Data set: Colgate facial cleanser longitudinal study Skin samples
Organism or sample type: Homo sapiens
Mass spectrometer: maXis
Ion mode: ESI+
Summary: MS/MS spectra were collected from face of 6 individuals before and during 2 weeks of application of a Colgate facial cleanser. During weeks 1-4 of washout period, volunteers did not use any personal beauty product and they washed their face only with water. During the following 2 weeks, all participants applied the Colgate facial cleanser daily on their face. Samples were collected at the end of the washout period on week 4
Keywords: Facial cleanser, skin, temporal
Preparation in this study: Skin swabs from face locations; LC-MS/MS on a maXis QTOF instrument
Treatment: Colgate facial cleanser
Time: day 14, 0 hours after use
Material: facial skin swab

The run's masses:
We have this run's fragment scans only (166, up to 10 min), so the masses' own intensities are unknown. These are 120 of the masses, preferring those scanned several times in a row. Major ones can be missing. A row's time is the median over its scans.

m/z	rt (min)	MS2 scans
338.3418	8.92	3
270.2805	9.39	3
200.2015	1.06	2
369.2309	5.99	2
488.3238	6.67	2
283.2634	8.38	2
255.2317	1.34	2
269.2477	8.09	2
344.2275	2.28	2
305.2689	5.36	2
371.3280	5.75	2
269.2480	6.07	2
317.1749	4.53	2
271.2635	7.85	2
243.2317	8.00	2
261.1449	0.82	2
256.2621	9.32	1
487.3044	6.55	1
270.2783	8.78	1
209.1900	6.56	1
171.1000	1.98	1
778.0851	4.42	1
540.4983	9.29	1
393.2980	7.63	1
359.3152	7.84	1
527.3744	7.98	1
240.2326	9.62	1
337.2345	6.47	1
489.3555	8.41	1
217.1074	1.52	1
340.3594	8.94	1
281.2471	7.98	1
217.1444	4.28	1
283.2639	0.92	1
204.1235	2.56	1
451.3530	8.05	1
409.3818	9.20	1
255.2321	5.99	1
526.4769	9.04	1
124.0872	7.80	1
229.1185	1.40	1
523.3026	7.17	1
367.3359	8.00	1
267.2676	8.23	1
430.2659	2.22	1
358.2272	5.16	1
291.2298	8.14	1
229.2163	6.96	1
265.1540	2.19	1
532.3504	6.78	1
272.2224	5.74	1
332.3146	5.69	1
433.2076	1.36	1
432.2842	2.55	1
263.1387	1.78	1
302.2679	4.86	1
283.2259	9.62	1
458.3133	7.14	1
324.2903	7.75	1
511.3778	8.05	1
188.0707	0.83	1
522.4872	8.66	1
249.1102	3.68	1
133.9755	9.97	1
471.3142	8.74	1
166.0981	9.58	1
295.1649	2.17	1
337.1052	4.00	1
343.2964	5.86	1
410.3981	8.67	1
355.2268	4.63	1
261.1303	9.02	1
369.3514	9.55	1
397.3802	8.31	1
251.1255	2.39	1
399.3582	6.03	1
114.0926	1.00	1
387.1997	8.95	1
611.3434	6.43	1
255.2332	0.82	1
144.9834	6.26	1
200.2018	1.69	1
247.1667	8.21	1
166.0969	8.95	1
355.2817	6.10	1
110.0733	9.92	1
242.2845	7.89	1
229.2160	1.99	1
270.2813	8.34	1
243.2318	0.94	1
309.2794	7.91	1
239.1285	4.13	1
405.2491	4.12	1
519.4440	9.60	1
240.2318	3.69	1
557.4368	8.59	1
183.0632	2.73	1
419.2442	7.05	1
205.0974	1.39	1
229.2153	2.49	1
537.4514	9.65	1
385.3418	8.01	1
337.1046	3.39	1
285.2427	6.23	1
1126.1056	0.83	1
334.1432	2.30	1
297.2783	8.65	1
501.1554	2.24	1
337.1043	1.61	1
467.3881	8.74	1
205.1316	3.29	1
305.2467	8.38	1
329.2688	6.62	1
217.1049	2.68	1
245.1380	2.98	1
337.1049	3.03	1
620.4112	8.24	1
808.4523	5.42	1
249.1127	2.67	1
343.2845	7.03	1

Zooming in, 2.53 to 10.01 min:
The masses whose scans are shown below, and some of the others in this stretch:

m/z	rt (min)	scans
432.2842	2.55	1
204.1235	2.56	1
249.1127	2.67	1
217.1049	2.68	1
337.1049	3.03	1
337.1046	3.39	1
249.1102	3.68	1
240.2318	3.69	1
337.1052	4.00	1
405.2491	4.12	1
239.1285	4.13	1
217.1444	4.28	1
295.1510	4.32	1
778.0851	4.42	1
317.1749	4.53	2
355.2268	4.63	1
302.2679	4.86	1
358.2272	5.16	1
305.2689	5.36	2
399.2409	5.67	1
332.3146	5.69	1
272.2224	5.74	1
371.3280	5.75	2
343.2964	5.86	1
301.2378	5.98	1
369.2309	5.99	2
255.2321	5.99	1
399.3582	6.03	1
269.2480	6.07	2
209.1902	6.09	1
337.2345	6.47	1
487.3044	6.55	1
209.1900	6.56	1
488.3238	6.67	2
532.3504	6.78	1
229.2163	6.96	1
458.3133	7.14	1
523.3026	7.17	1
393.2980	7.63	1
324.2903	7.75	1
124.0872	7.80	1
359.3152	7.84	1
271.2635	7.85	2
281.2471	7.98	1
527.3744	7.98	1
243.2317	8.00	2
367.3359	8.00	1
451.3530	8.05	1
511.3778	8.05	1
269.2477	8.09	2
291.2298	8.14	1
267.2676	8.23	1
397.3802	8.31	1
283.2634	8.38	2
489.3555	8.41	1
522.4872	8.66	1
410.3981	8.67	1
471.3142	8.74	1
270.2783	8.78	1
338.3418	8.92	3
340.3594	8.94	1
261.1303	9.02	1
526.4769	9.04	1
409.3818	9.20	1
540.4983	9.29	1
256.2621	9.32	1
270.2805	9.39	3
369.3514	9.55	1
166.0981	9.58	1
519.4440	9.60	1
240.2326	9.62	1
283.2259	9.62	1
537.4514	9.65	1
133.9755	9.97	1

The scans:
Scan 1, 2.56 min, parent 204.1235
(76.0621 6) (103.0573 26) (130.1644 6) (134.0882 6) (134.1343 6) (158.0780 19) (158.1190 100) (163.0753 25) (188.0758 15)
The ion is C9H18NO4+. This scan alone may not settle the call.

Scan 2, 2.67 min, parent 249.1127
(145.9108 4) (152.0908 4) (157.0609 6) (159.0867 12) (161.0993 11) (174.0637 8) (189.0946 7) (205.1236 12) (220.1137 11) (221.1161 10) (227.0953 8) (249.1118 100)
Ion formula probably C14H17O4+. This scan alone may not settle the call.

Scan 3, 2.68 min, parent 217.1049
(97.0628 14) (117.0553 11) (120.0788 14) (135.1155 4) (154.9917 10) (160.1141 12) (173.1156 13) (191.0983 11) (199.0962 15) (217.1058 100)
Ion formula probably C10H17O5+. This scan alone may not settle the call. Estimated probability 0.72.
Ranked candidates:
  Lactone G (AA-DEG), O=C1CCCCC(=O)OCCOCCO1 as [M+H]+ (27%)
  bis(2-hydroxyethyl) hexanedioate, O=C(CCCCC(=O)OCCO)OCCO as [M+H-H2O]+ (11%)
  not listed (62%)
Annotated peaks:
  217.1058: C10H17O5+ precursor
  199.0962: C10H15O4+ (loss of H2O)
  173.1156: C9H17O3+ (loss of CO2)
  117.0553: C5H9O3+

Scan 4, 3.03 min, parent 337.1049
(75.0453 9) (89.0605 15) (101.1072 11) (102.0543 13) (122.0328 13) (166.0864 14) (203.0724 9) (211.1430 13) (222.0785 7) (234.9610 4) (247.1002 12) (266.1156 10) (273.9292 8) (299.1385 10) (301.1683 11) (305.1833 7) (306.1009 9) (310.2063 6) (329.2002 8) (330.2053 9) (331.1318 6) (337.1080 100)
Small ions: 102.0543 C4H8NO2+, 101.1072 C5H13N2+, 89.0605 C4H9O2+. Possible markers: 89.0605 (polyethylene glycol unit).

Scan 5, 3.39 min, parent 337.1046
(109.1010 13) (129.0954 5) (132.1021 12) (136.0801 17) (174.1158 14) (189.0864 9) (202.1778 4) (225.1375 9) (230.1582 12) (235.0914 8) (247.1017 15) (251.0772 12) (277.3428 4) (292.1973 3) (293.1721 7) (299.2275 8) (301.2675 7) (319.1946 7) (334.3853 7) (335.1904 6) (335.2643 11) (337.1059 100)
The ion is C18H18NaO5+. This ion alone may not settle the call.

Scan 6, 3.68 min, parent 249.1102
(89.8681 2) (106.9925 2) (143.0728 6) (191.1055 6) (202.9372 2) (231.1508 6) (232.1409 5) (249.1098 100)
Ion formula probably C12H18NaO4+. This scan alone may not settle the call.

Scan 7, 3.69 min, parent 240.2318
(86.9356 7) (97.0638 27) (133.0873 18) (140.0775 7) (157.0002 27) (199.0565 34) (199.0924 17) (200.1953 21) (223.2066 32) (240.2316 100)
Ion formula probably C15H30NO+.

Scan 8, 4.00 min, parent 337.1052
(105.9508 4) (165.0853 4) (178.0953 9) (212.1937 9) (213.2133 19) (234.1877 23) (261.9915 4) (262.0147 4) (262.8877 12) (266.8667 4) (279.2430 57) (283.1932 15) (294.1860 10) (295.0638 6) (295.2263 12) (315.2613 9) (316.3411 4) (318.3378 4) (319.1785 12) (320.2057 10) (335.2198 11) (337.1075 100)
Ion formula probably C18H18NaO5+. This ion alone may not settle the call.

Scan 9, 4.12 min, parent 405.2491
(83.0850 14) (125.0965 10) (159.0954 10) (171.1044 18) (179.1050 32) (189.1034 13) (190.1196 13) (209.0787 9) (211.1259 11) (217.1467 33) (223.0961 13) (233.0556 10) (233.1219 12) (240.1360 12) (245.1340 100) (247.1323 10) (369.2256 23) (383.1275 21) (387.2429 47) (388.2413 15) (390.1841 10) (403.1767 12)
The ion is C20H37O8+. This scan alone may not settle the call. Much of the strong signal is not assigned to this ion.

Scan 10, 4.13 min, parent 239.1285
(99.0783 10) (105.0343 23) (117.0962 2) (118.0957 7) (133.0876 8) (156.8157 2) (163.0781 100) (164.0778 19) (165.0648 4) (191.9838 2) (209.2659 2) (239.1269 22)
Ion formula probably C13H19O4+. This scan alone may not settle the call. Much of the strong signal is not assigned to this ion.

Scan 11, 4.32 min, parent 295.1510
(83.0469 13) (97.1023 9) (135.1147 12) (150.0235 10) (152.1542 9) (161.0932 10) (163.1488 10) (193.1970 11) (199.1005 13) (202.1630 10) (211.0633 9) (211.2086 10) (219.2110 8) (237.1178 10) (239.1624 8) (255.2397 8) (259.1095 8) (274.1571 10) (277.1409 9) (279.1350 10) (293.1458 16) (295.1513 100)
Neutral losses: H2O to 277.1409. Small ions: 163.1488 C12H19+, 97.1023 C7H13+.

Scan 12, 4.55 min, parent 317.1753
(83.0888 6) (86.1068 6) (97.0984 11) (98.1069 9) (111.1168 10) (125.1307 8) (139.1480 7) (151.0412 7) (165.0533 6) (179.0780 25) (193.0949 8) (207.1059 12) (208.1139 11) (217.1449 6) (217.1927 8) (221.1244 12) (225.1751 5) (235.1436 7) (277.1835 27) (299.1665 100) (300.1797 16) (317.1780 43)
Likely formula C19H24O4 ([M+H]+, ion C19H25O4+).

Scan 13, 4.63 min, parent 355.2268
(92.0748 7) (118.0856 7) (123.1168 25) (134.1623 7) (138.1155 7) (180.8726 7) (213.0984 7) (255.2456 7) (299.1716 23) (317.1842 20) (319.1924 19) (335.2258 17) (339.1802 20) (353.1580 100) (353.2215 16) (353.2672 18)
Small ions: 123.1168 C9H15+, 118.0856 C5H12NO2+.

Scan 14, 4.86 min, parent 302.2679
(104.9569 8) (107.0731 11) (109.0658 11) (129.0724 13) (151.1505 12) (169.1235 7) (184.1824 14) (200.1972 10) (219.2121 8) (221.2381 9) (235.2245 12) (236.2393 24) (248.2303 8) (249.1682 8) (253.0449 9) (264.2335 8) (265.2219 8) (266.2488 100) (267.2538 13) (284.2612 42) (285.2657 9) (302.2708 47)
Ion formula probably C17H36NO3+. Estimated probability 0.69.
Annotated peaks:
  302.2708: C17H36NO3+ precursor
  266.2488: C17H32NO+ (loss of 2 H2O)
  219.2121: C16H27+
  109.0658: C7H9O+

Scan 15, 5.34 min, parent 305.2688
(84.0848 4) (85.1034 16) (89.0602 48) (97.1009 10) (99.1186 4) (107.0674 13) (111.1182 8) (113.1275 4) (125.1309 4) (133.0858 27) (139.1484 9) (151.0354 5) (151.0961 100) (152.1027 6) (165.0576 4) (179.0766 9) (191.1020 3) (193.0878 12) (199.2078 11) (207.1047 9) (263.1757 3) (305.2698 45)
Likely formula C17H36O4 ([M+H]+, ion C17H37O4+). This scan alone may not settle the call. Estimated probability 0.87.
Ranked candidates for C17H36O4 [M+H]+:
  2-[2-(2-undecoxyethoxy)ethoxy]ethanol, CCCCCCCCCCCOCCOCCOCCO (24%)
  2-[2-[2-(3-methyldecoxy)ethoxy]ethoxy]ethanol, CCCCCCCC(C)CCOCCOCCOCCO (5%)
  2-[2-(2-undecan-5-yloxyethoxy)ethoxy]ethanol, CCCCCCC(CCCC)OCCOCCOCCO (4%)
  2-[2-[2-(2-methyldecoxy)ethoxy]ethoxy]ethanol, CCCCCCCCC(C)COCCOCCOCCO (3%)
  not listed (64%)
Annotated peaks:
  305.2698: C17H37O4+ precursor
  151.0961: C6H15O4+
  139.1484: C10H19+
  97.1009: C7H13+

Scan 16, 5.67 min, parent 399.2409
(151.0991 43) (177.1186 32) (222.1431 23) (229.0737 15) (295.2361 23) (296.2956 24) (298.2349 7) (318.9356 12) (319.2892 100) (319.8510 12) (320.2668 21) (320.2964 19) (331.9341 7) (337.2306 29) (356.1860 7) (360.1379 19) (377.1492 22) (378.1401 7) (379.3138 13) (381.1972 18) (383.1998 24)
The ion is C18H39O7S+. This scan alone may not settle the call. Much of the strong signal is not assigned to this ion.

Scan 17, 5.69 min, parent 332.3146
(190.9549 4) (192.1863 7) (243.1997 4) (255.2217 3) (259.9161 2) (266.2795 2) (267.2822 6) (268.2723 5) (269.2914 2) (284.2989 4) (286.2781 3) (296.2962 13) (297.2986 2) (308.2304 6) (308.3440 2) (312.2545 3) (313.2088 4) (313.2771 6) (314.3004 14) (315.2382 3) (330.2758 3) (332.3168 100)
Ion formula probably C19H42NO3+. This scan alone may not settle the call.

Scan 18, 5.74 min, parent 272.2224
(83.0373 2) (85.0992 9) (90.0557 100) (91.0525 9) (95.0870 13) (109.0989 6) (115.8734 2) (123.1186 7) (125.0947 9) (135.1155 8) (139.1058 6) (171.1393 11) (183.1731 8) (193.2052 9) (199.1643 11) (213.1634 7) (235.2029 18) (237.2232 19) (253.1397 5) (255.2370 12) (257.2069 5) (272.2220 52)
Likely formula C15H29NO3 ([M+H]+, ion C15H30NO3+). Estimated probability 0.97. Likely class: Carboxylic acids and derivatives.
Annotated peaks:
  272.2220: C15H30NO3+ precursor
  183.1731: C12H23O+ (loss of C3H7NO2)
  135.1155: C10H15+
  125.0947: C8H13O+
  90.0557: C3H8NO2+

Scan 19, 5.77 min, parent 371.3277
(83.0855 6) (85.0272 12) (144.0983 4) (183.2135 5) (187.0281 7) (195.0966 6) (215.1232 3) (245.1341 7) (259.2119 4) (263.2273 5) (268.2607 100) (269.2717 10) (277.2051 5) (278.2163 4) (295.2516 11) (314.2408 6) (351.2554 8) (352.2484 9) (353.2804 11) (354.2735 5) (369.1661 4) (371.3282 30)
Ion formula probably C21H43N2O3+. This scan alone may not settle the call. Much of the strong signal is not assigned to this ion.

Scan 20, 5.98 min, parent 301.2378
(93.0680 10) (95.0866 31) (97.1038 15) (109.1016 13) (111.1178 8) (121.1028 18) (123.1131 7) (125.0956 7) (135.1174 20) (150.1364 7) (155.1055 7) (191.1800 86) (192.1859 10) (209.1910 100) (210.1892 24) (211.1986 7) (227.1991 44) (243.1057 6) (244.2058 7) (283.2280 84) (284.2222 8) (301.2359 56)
Likely formula C17H32O4 ([M+H]+, ion C17H33O4+). Estimated probability 0.83. Likely class: Glycerolipids.
Annotated peaks:
  301.2359: C17H33O4+ precursor
  283.2280: C17H31O3+ (loss of H2O)
  227.1991: C14H27O2+ (loss of C3H6O2)
  209.1910: C14H25O+ (loss of C3H8O3)
  191.1800: C14H23+
  155.1055: C9H15O2+
  135.1174: C10H15+
  125.0956: C8H13O+
  111.1178: C8H15+
  109.1016: C8H13+
  95.0866: C7H11+

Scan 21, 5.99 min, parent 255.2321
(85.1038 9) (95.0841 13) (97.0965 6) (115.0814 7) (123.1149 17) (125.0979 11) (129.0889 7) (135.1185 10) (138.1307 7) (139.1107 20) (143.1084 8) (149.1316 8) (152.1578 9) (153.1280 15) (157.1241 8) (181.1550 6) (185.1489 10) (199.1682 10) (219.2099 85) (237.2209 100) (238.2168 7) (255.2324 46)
Likely formula C16H30O2 ([M+H]+, ion C16H31O2+). Estimated probability 0.71.
Annotated peaks:
  255.2324: C16H31O2+ precursor
  237.2209: C16H29O+ (loss of H2O)
  219.2099: C16H27+ (loss of 2 H2O)
  199.1682: C12H23O2+ (loss of C4H8)
  153.1280: C10H17O+
  139.1107: C9H15O+
  95.0841: C7H11+

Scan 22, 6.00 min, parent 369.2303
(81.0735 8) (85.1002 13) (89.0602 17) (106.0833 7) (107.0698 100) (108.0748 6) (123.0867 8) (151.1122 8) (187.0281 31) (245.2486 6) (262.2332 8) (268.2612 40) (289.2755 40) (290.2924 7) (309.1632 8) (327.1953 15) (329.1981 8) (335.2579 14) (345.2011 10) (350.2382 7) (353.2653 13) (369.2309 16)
Neutral losses: SO3 to 289.2755. Small ions: 151.1122 C10H15O+, 107.0698 C4H11O3+, 89.0602 C4H9O2+, 85.1002 C6H13+. Possible markers: 89.0602 (polyethylene glycol unit).

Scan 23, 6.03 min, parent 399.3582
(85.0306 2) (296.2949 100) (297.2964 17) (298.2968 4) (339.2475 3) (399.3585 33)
Likely pendecamaine, CCCCCCCCCCCCCCCC(=O)NCCC[N+](C)(C)CC(=O)[O-] or a close isomer (C23H46N2O3, [M+H]+). Estimated probability 0.80. Likely class: Carboxylic acids and derivatives.
Annotated peaks:
  399.3585: C23H47N2O3+ precursor
  296.2949: C19H38NO+

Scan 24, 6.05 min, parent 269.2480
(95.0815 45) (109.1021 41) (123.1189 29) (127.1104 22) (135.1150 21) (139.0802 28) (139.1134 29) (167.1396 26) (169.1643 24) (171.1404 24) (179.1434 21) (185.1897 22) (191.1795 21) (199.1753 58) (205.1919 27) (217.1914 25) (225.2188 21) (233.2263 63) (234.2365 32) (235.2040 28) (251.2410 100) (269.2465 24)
Ion formula probably C17H33O2+. Much of the strong signal is not assigned to this ion.

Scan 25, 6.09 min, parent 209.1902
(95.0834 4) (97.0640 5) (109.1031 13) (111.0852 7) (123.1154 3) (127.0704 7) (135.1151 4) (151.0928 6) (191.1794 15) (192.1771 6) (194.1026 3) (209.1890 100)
Likely formula C14H24O ([M+H]+, ion C14H25O+).

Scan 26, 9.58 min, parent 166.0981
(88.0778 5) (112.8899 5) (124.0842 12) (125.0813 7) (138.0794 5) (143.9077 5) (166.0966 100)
Ion formula probably C8H12N3O+. This scan alone may not settle the call.

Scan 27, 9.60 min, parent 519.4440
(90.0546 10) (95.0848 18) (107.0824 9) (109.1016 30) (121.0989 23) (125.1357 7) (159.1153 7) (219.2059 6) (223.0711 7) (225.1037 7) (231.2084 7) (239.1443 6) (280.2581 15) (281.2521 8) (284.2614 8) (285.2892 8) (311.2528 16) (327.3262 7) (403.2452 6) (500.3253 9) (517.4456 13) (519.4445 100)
Small ions: 109.1016 C8H13+, 90.0546 C3H8NO2+.

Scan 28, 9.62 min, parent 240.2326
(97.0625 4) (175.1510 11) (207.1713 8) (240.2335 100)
Ion formula probably C15H30NO+. This scan alone may not settle the call.

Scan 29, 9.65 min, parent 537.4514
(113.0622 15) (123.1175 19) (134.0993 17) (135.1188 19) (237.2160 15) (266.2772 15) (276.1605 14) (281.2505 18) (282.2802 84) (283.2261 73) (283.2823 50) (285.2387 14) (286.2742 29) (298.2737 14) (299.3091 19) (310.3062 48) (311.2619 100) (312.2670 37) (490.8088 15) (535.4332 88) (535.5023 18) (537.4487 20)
Small ions: 123.1175 C9H15+.

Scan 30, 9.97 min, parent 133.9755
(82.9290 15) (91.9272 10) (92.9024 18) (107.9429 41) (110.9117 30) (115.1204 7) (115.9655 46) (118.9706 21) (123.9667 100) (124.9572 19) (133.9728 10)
Likely inorganic or metal-containing ion. This scan alone may not settle the call. Estimated probability 0.52.

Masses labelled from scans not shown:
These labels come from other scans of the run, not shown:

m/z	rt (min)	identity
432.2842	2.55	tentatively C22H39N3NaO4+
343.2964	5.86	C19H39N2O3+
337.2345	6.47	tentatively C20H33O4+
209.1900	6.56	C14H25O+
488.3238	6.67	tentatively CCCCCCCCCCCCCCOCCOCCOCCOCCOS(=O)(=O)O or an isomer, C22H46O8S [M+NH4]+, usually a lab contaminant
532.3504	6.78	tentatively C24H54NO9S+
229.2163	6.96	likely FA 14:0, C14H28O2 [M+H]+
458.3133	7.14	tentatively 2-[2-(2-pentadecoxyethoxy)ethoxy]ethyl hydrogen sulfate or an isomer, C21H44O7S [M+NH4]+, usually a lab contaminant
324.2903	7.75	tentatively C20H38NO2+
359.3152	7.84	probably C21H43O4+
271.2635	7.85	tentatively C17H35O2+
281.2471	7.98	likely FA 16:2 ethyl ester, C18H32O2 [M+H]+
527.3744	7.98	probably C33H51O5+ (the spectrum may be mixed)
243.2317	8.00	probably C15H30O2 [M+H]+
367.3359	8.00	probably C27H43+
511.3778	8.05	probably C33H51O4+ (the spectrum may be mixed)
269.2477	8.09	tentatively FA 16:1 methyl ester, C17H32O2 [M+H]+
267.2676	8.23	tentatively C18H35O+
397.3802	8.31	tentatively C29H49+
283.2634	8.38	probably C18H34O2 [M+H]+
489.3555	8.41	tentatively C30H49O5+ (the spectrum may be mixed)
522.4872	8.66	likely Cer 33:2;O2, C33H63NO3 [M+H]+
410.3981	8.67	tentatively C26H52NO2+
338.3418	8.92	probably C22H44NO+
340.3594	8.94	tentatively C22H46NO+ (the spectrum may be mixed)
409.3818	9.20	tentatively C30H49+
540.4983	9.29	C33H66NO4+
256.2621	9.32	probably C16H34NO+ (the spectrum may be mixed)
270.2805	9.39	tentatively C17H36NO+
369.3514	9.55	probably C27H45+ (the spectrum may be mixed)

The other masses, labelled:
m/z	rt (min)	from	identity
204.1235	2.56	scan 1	probably C9H18NO4+
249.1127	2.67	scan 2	tentatively C14H17O4+
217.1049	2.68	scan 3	tentatively C10H17O5+
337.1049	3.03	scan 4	no label
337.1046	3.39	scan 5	probably C18H18NaO5+
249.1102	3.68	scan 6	tentatively C12H18NaO4+
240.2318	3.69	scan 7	tentatively C15H30NO+
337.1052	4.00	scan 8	tentatively C18H18NaO5+
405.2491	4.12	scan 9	probably C20H37O8+ (the spectrum may be mixed)
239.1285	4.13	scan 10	tentatively C13H19O4+ (the spectrum may be mixed)
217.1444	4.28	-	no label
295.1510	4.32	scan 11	no label
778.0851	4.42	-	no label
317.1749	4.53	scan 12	probably C19H24O4 [M+H]+
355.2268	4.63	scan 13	no label
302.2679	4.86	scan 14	tentatively C17H36NO3+
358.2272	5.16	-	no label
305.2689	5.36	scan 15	probably C17H36O4 [M+H]+
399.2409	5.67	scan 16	probably C18H39O7S+ (the spectrum may be mixed)
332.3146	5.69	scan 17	tentatively C19H42NO3+
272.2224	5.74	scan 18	probably C15H29NO3 [M+H]+
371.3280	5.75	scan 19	tentatively C21H43N2O3+ (the spectrum may be mixed)
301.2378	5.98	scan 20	probably C17H32O4 [M+H]+
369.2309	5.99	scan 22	no label
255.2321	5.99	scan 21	probably C16H30O2 [M+H]+
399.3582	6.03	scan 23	likely pendecamaine or an isomer, C23H46N2O3 [M+H]+, usually a lab contaminant
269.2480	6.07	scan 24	tentatively C17H33O2+ (the spectrum may be mixed)
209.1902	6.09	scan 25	probably C14H24O [M+H]+
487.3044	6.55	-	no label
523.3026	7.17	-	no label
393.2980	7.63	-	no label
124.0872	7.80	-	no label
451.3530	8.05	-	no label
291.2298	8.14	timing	probably [M+Na]+ of the molecule that gives 269.2477 (tentatively FA 16:1 methyl ester)
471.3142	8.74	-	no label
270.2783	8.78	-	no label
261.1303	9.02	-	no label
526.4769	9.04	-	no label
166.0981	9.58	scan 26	tentatively C8H12N3O+
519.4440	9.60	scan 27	no label
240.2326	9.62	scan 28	tentatively C15H30NO+
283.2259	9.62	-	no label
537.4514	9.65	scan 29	no label
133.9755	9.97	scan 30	probably an inorganic or metal-containing ion

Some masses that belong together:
- At 8.09 min, 2 masses probably come from one molecule, tentatively FA 16:1 methyl ester (C17H32O2): 269.2477 [M+H]+ and 291.2298 [M+Na]+.